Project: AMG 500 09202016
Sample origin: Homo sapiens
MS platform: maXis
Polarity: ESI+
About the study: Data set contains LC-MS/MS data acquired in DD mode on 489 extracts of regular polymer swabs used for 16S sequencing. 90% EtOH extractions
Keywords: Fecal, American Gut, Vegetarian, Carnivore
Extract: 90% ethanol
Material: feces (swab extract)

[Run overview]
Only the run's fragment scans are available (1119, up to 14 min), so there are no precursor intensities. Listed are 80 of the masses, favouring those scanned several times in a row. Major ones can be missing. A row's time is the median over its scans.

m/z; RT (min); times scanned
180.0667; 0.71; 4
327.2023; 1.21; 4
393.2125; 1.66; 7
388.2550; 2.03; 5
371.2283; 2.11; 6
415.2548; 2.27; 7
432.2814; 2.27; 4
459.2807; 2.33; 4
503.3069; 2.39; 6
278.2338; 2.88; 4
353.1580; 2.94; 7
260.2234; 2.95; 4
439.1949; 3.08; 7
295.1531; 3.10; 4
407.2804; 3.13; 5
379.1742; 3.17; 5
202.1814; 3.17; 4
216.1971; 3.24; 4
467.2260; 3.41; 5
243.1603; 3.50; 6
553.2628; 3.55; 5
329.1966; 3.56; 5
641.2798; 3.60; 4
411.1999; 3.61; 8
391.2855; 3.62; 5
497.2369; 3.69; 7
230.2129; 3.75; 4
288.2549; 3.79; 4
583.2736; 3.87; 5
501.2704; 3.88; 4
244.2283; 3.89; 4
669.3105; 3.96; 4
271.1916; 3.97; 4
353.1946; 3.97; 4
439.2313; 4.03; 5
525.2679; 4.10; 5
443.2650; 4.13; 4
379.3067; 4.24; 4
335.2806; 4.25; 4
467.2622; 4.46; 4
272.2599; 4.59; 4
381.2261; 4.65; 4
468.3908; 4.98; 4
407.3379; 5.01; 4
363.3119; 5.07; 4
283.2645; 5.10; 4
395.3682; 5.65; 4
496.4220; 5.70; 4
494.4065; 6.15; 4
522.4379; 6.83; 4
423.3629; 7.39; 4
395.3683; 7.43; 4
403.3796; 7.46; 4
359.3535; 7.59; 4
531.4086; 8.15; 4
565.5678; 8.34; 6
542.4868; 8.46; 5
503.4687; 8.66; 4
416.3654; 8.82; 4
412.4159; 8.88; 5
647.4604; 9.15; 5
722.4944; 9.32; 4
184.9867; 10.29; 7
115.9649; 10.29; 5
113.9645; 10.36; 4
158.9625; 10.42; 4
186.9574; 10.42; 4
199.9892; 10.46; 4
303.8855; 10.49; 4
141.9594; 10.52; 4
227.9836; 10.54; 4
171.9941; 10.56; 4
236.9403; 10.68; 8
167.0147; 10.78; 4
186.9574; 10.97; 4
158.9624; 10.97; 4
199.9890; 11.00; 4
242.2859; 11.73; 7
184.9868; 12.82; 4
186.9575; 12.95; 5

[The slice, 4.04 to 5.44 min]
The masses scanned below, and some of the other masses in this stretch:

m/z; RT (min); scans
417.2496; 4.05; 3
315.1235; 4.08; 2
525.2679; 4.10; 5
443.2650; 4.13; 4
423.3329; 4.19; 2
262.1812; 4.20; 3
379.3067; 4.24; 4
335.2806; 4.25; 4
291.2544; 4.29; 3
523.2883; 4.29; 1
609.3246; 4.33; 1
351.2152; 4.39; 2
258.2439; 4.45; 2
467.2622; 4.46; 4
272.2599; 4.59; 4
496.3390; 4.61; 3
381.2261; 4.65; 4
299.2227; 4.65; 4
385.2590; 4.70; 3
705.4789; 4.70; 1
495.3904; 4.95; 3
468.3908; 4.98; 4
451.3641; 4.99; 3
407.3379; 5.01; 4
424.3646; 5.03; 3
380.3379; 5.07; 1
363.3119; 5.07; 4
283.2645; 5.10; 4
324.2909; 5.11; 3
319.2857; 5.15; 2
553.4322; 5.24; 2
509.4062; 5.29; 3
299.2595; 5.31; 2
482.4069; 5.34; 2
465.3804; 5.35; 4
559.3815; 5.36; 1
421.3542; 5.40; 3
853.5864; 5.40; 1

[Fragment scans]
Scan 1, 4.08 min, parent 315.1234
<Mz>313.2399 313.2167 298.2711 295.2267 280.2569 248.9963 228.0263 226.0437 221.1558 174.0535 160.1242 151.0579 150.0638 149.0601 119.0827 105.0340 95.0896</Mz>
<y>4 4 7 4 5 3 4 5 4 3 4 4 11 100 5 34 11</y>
Likely Diethylene glycol dibenzoate, O=C(OCCOCCOC(=O)c1ccccc1)c1ccccc1 (C18H18O5, [M+H]+). A better scan would help confirm this.
Assigned peaks:
  105.0340: C7H5O+ benzoyl
  149.0601: C9H9O2+
Structure candidates for C18H18O5 [M+H]+, most likely first:
  Diethylene glycol dibenzoate, O=C(OCCOCCOC(=O)c1ccccc1)c1ccccc1, p=80%
  something else, p=20%

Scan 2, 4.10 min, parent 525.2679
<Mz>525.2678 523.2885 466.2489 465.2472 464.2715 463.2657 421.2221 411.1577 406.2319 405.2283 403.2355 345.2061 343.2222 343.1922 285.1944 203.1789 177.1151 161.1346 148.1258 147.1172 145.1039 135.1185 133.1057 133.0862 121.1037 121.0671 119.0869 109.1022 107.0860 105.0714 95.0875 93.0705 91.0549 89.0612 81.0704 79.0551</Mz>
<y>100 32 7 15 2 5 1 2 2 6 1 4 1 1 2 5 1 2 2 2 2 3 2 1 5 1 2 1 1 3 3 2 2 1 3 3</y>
Precursor loses C2H4O2 to 465.2472, C6H12O6 to 345.2061. Low-mass fragments fit 147.1172 C11H15+, 119.0869 C9H11+, 93.0705 C7H9+, 91.0549 C7H7+, 81.0704 C6H9+, 79.0551 C6H7+. No formula scored well. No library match.

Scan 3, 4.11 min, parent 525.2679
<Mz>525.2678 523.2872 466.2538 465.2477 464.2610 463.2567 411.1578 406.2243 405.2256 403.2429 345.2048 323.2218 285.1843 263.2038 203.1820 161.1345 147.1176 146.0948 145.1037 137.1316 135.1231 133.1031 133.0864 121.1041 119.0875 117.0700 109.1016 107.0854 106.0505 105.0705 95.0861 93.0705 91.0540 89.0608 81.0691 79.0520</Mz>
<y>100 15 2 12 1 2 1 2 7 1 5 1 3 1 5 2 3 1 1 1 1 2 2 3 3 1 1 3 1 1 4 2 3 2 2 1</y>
Precursor loses C2H4O2 to 465.2477, C6H12O6 to 345.2048. Low-mass fragments fit 147.1176 C11H15+, 117.0700 C9H9+, 109.1016 C8H13+, 107.0854 C8H11+, 106.0505 C3H8NO3+, 105.0705 C8H9+, 95.0861 C7H11+, 93.0705 C7H9+, 91.0540 C7H7+, 89.0608 C4H9O2+. No formula scored well. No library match.

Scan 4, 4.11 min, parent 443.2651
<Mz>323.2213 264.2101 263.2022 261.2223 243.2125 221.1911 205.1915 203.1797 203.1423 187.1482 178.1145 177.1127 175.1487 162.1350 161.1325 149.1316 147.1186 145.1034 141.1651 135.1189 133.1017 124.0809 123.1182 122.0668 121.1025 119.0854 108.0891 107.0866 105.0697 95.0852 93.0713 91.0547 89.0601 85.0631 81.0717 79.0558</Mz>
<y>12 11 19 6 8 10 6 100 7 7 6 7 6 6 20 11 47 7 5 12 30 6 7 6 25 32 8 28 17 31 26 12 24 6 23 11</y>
Ion formula probably C23H39O8+.
Assigned peaks:
  89.0601: C4H9O2+
  91.0547: C7H7+
  93.0713: C7H9+
  95.0852: C7H11+
  105.0697: C8H9+
  107.0866: C8H11+
  119.0854: C9H11+
  121.1025: C9H13+
  123.1182: C9H15+
  133.1017: C10H13+
  141.1651: C10H21+
  147.1186: C11H15+
  161.1325: C12H17+
  175.1487: C13H19+
  177.1127: C8H17O4+
  203.1797: C15H23+
  221.1911: C15H25O+
  243.2125: C18H27+
  261.2223: C18H29O+
  263.2022: C17H27O2+
  264.2101: C17H28O2+•
Structure candidates for C23H38O8 [M+H]+, most likely first:
  Cochliobolin E, CC(=O)OCC1C2C(COC3OC(CO)C(O)C(O)C3O)=C(C)C1(C)CCC2C(C)C, p=11%
  something else, p=89%

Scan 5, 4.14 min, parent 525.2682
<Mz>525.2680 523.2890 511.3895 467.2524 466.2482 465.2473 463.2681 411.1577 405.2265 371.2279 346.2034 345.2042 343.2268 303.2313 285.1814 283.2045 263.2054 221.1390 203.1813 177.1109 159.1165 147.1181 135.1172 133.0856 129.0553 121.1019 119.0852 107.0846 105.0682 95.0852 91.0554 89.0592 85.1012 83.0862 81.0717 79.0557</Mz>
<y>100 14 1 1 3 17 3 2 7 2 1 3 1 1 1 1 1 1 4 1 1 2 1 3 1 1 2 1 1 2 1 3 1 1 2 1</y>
Precursor loses C2H4O2 to 465.2473, C6H12O6 to 345.2042. Low-mass fragments fit 147.1181 C11H15+, 135.1172 C10H15+, 121.1019 C9H13+, 91.0554 C7H7+. No formula scored well. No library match.

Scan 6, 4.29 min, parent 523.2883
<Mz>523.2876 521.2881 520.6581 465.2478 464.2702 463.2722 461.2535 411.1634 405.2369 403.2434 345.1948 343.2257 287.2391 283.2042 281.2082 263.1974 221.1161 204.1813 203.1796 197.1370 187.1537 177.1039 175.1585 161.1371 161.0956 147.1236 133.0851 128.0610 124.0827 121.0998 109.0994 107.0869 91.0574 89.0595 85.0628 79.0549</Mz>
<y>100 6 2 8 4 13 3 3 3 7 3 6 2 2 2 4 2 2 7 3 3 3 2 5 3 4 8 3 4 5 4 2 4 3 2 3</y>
Ion formula probably C26H44NaO9+.

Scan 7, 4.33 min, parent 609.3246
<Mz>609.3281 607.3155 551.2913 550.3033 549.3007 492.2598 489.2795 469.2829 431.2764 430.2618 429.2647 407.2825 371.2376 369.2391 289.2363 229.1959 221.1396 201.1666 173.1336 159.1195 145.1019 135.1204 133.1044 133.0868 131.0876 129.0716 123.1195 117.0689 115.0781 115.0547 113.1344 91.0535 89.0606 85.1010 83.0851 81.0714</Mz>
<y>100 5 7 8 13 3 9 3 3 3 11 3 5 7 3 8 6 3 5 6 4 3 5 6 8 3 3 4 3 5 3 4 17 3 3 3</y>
Precursor loses C6H12O6 to 429.2647. Low-mass fragments fit 173.1336 C13H17+, 145.1019 C11H13+, 133.0868 C6H13O3+, 115.0547 C9H7+, 89.0606 C4H9O2+, 85.1010 C6H13+. No formula scored well. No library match.

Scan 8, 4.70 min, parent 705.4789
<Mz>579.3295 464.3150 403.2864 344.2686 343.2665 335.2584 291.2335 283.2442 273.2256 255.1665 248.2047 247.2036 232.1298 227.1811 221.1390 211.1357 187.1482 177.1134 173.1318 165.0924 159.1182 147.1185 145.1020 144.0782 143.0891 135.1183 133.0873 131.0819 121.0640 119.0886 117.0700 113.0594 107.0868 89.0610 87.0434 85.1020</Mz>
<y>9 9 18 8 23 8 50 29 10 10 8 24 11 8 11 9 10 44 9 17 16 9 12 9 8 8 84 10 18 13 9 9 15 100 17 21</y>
Likely CCCCCCCCCc1ccc(OCCOCCOCCOCCOCCOCCOCCOCCOCCOCCOCCO)cc1 (C37H68O12, [M+H]+). Likely class: Phenol ethers.
Assigned peaks:
  85.1020: C6H13+
  89.0610: C4H9O2+
  107.0868: C8H11+
  113.0594: C6H9O2+
  117.0700: C9H9+
  133.0873: C6H13O3+
  135.1183: C10H15+
  145.1020: C11H13+
  147.1185: C11H15+
  159.1182: C12H15+
  165.0924: C10H13O2+
  177.1134: C8H17O4+
  221.1390: C10H21O5+
  227.1811: C17H23+
  283.2442: C21H31+
  291.2335: C19H31O2+
  335.2584: C21H35O3+
  343.2665: C23H35O2+
Structure candidates for C37H68O12 [M+H]+, most likely first:
  CCCCCCCCCc1ccc(OCCOCCOCCOCCOCCOCCOCCOCCOCCOCCOCCO)cc1, p=71%
  something else, p=29%

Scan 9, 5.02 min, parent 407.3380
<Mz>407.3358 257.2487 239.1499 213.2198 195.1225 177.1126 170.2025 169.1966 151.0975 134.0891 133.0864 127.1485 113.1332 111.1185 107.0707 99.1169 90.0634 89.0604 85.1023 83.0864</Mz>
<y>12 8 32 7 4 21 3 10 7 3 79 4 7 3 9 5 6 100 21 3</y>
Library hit: Laureth-5; C22H46O6; [M+H]+; CCCCCCCCCCCCOCCOCCOCCOCCOCCO. Chain isomers are possible. Compound class: Organooxygen compounds.
Assigned peaks:
  85.1023: C6H13+
  99.1169: C7H15+
  113.1332: C8H17+
  127.1485: C9H19+
  151.0975: C6H15O4+
  169.1966: C12H25+
  239.1499: C10H23O6+
  407.3358: precursor

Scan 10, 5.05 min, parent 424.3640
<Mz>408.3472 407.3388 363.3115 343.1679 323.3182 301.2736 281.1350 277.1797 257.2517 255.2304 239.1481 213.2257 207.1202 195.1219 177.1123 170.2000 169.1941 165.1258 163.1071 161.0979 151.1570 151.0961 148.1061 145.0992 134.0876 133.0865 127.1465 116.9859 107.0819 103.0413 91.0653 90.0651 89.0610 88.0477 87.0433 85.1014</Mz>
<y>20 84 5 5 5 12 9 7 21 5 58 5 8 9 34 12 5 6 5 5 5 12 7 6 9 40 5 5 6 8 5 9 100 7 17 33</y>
Comes out with scan 9, and the two masses fit one molecule, C22H46O6, as [M+H]+ there and [M+NH4]+ here. The ion is then C22H50NO6+.
Assigned peaks:
  85.1014: C6H13+
  161.0979: C11H13O+
  363.3115: C20H43O5+ (C2H7NO lost)
  407.3388: C22H47O6+ (NH3 lost)

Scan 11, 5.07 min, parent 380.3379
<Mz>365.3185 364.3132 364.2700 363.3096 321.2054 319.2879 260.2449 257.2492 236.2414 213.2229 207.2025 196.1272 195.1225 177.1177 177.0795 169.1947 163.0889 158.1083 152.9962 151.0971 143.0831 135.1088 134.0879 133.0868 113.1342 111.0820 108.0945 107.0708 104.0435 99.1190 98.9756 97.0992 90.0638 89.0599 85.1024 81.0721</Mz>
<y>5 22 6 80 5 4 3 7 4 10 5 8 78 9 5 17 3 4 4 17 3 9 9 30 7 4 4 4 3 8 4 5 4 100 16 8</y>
Composition C20H46NO5+; not identified further. Another ion of the same compound would help confirm this.

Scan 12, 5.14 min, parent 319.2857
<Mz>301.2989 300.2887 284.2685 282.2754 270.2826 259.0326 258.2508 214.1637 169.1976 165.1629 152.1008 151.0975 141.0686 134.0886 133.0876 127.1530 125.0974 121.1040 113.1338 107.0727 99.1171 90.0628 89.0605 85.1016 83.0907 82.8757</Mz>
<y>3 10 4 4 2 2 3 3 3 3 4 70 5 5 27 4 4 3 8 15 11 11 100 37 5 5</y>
Tentative formulas, best first: C18H39O4+, score 0.69. Top candidate: [M+H]+ of C18H38O4. Under C18H39O4+: fragments: 151.0975 C6H15O4+, 113.1338 C8H17+, 99.1171 C7H15+, 85.1016 C6H13+. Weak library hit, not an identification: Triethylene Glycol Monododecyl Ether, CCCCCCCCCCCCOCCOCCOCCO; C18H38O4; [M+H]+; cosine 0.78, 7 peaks.

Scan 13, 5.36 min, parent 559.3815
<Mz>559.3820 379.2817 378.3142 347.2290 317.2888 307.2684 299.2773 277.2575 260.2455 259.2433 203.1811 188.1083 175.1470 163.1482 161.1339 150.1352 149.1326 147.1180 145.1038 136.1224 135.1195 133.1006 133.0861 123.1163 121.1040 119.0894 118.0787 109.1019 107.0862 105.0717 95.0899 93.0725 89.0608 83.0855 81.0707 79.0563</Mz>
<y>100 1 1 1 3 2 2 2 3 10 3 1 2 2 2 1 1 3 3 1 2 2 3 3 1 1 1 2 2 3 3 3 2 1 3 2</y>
[M+Na]+ of C28H56O9; a weak lead is CCCCCCCCCCCCCC(=O)OCCOCCOCCOCCOCCOCCOCCO or something close to it. Another ion of the same compound would help confirm this.
Assigned peaks:
  81.0707: C6H9+
  83.0855: C6H11+
  89.0608: C4H9O2+
  107.0862: C8H11+
  109.1019: C8H13+
  118.0787: C9H10+•
  133.0861: C6H13O3+
  147.1180: C11H15+
  149.1326: C11H17+
  161.1339: C12H17+
  163.1482: C12H19+
  203.1811: C15H23+
  259.2433: C19H31+
  559.3820: precursor

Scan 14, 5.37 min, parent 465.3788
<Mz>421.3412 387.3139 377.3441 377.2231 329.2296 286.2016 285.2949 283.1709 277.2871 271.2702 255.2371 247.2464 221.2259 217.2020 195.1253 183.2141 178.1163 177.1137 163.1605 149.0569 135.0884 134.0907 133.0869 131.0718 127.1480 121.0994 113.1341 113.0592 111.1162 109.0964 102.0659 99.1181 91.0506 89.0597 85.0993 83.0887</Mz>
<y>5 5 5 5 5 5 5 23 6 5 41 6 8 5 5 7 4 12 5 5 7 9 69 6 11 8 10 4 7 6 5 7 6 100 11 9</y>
Likely formula C25H52O7 ([M+H]+, ion C25H53O7+). Likely class: Organooxygen compounds. A better scan would help confirm this.
Assigned peaks:
  99.1181: C7H15+
  113.1341: C8H17+
  127.1480: C9H19+
  131.0718: C6H11O3+
  387.3139: C22H43O5+

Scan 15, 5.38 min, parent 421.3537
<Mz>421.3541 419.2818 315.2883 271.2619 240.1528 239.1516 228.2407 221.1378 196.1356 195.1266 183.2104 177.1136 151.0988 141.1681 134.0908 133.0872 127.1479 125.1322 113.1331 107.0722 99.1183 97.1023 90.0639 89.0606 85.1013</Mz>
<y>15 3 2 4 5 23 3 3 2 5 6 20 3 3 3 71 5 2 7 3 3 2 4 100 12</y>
Likely formula C23H48O6 ([M+H]+, ion C23H49O6+). Likely class: Organooxygen compounds. A better scan would help confirm this.
Assigned peaks:
  85.1013: C6H13+
  113.1331: C8H17+
  127.1479: C9H19+
  421.3541: precursor
Structure candidates for C23H48O6 [M+H]+, most likely first:
  2-[2-[2-[2-(2-tridecoxyethoxy)ethoxy]ethoxy]ethoxy]ethanol, CCCCCCCCCCCCCOCCOCCOCCOCCOCCO, p=44%
  something else, p=56%

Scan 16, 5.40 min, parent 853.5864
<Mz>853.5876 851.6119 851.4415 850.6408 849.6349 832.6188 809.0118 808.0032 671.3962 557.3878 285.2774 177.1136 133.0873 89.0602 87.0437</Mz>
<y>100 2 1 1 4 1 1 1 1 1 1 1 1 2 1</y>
Low-mass fragments fit 133.0873 C6H13O3+, 89.0602 C4H9O2+. No formula scored well. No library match.

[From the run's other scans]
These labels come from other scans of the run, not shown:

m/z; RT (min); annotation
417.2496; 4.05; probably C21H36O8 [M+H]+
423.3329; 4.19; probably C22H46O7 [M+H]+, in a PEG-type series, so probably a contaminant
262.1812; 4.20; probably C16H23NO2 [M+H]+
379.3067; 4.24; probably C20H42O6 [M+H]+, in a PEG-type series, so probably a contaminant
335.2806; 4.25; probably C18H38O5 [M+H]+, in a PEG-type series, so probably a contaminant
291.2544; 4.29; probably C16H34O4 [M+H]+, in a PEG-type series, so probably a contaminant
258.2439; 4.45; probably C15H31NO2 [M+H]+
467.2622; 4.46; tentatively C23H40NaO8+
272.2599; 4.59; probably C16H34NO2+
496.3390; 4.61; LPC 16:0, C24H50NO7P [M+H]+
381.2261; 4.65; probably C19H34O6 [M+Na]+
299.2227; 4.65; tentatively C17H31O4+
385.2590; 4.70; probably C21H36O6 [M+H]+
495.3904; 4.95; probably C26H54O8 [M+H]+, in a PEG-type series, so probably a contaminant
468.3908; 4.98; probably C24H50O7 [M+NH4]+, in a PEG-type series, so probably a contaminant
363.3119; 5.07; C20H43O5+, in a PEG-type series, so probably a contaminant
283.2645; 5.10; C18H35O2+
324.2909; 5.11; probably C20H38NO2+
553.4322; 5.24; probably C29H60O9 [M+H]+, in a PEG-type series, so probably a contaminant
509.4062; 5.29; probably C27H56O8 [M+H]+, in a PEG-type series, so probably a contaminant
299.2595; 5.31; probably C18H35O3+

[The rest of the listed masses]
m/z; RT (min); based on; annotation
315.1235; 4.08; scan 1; likely Diethylene glycol dibenzoate, C18H18O5 [M+H]+, usually a lab contaminant
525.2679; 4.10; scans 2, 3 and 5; unknown
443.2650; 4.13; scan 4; tentatively C23H39O8+
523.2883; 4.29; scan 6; tentatively C26H44NaO9+
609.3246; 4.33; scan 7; unknown
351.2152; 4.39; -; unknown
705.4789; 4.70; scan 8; likely CCCCCCCCCc1ccc(OCCOCCOCCOCCOCCOCCOCCOCCOCCOCCOCCO)cc1, C37H68O12 [M+H]+, usually a lab contaminant
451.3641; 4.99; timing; probably [M+H]+ of the molecule that gives 468.3908 (C24H50O7), in a PEG-type series, so probably a contaminant
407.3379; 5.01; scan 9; putatively Laureth-5 or an isomer, C22H46O6 [M+H]+, usually a lab contaminant
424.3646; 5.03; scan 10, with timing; probably [M+NH4]+ of the molecule that gives 407.3379 (putatively Laureth-5 or an isomer), usually a lab contaminant
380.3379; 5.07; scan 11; probably C20H46NO5+, in a PEG-type series, so probably a contaminant
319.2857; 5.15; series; likely an ethoxylated polymer, one of a series with steps of C2H4O
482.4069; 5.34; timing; probably [M+NH4]+ of the molecule that gives 465.3804 (C25H52O7), in a PEG-type series, so probably a contaminant
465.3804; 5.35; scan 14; probably C25H52O7 [M+H]+, in a PEG-type series, so probably a contaminant
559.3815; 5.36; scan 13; tentatively CCCCCCCCCCCCCC(=O)OCCOCCOCCOCCOCCOCCOCCO or an isomer, C28H56O9 [M+Na]+, usually a lab contaminant
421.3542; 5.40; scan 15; probably C23H48O6 [M+H]+, in a PEG-type series, so probably a contaminant
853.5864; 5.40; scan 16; unknown

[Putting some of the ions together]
- At 4.98 min, 2 masses probably come from one molecule, C24H50O7, in a PEG-type series, so probably a contaminant: 468.3908 [M+NH4]+ and 451.3641 [M+H]+.
- At 5.01 min, 2 masses probably come from one molecule, putatively Laureth-5 or an isomer (C22H46O6), usually a lab contaminant: 407.3379 [M+H]+ and 424.3646 [M+NH4]+.
- At 5.35 min, 2 masses probably come from one molecule, C25H52O7, in a PEG-type series, so probably a contaminant: 465.3804 [M+H]+ and 482.4069 [M+NH4]+.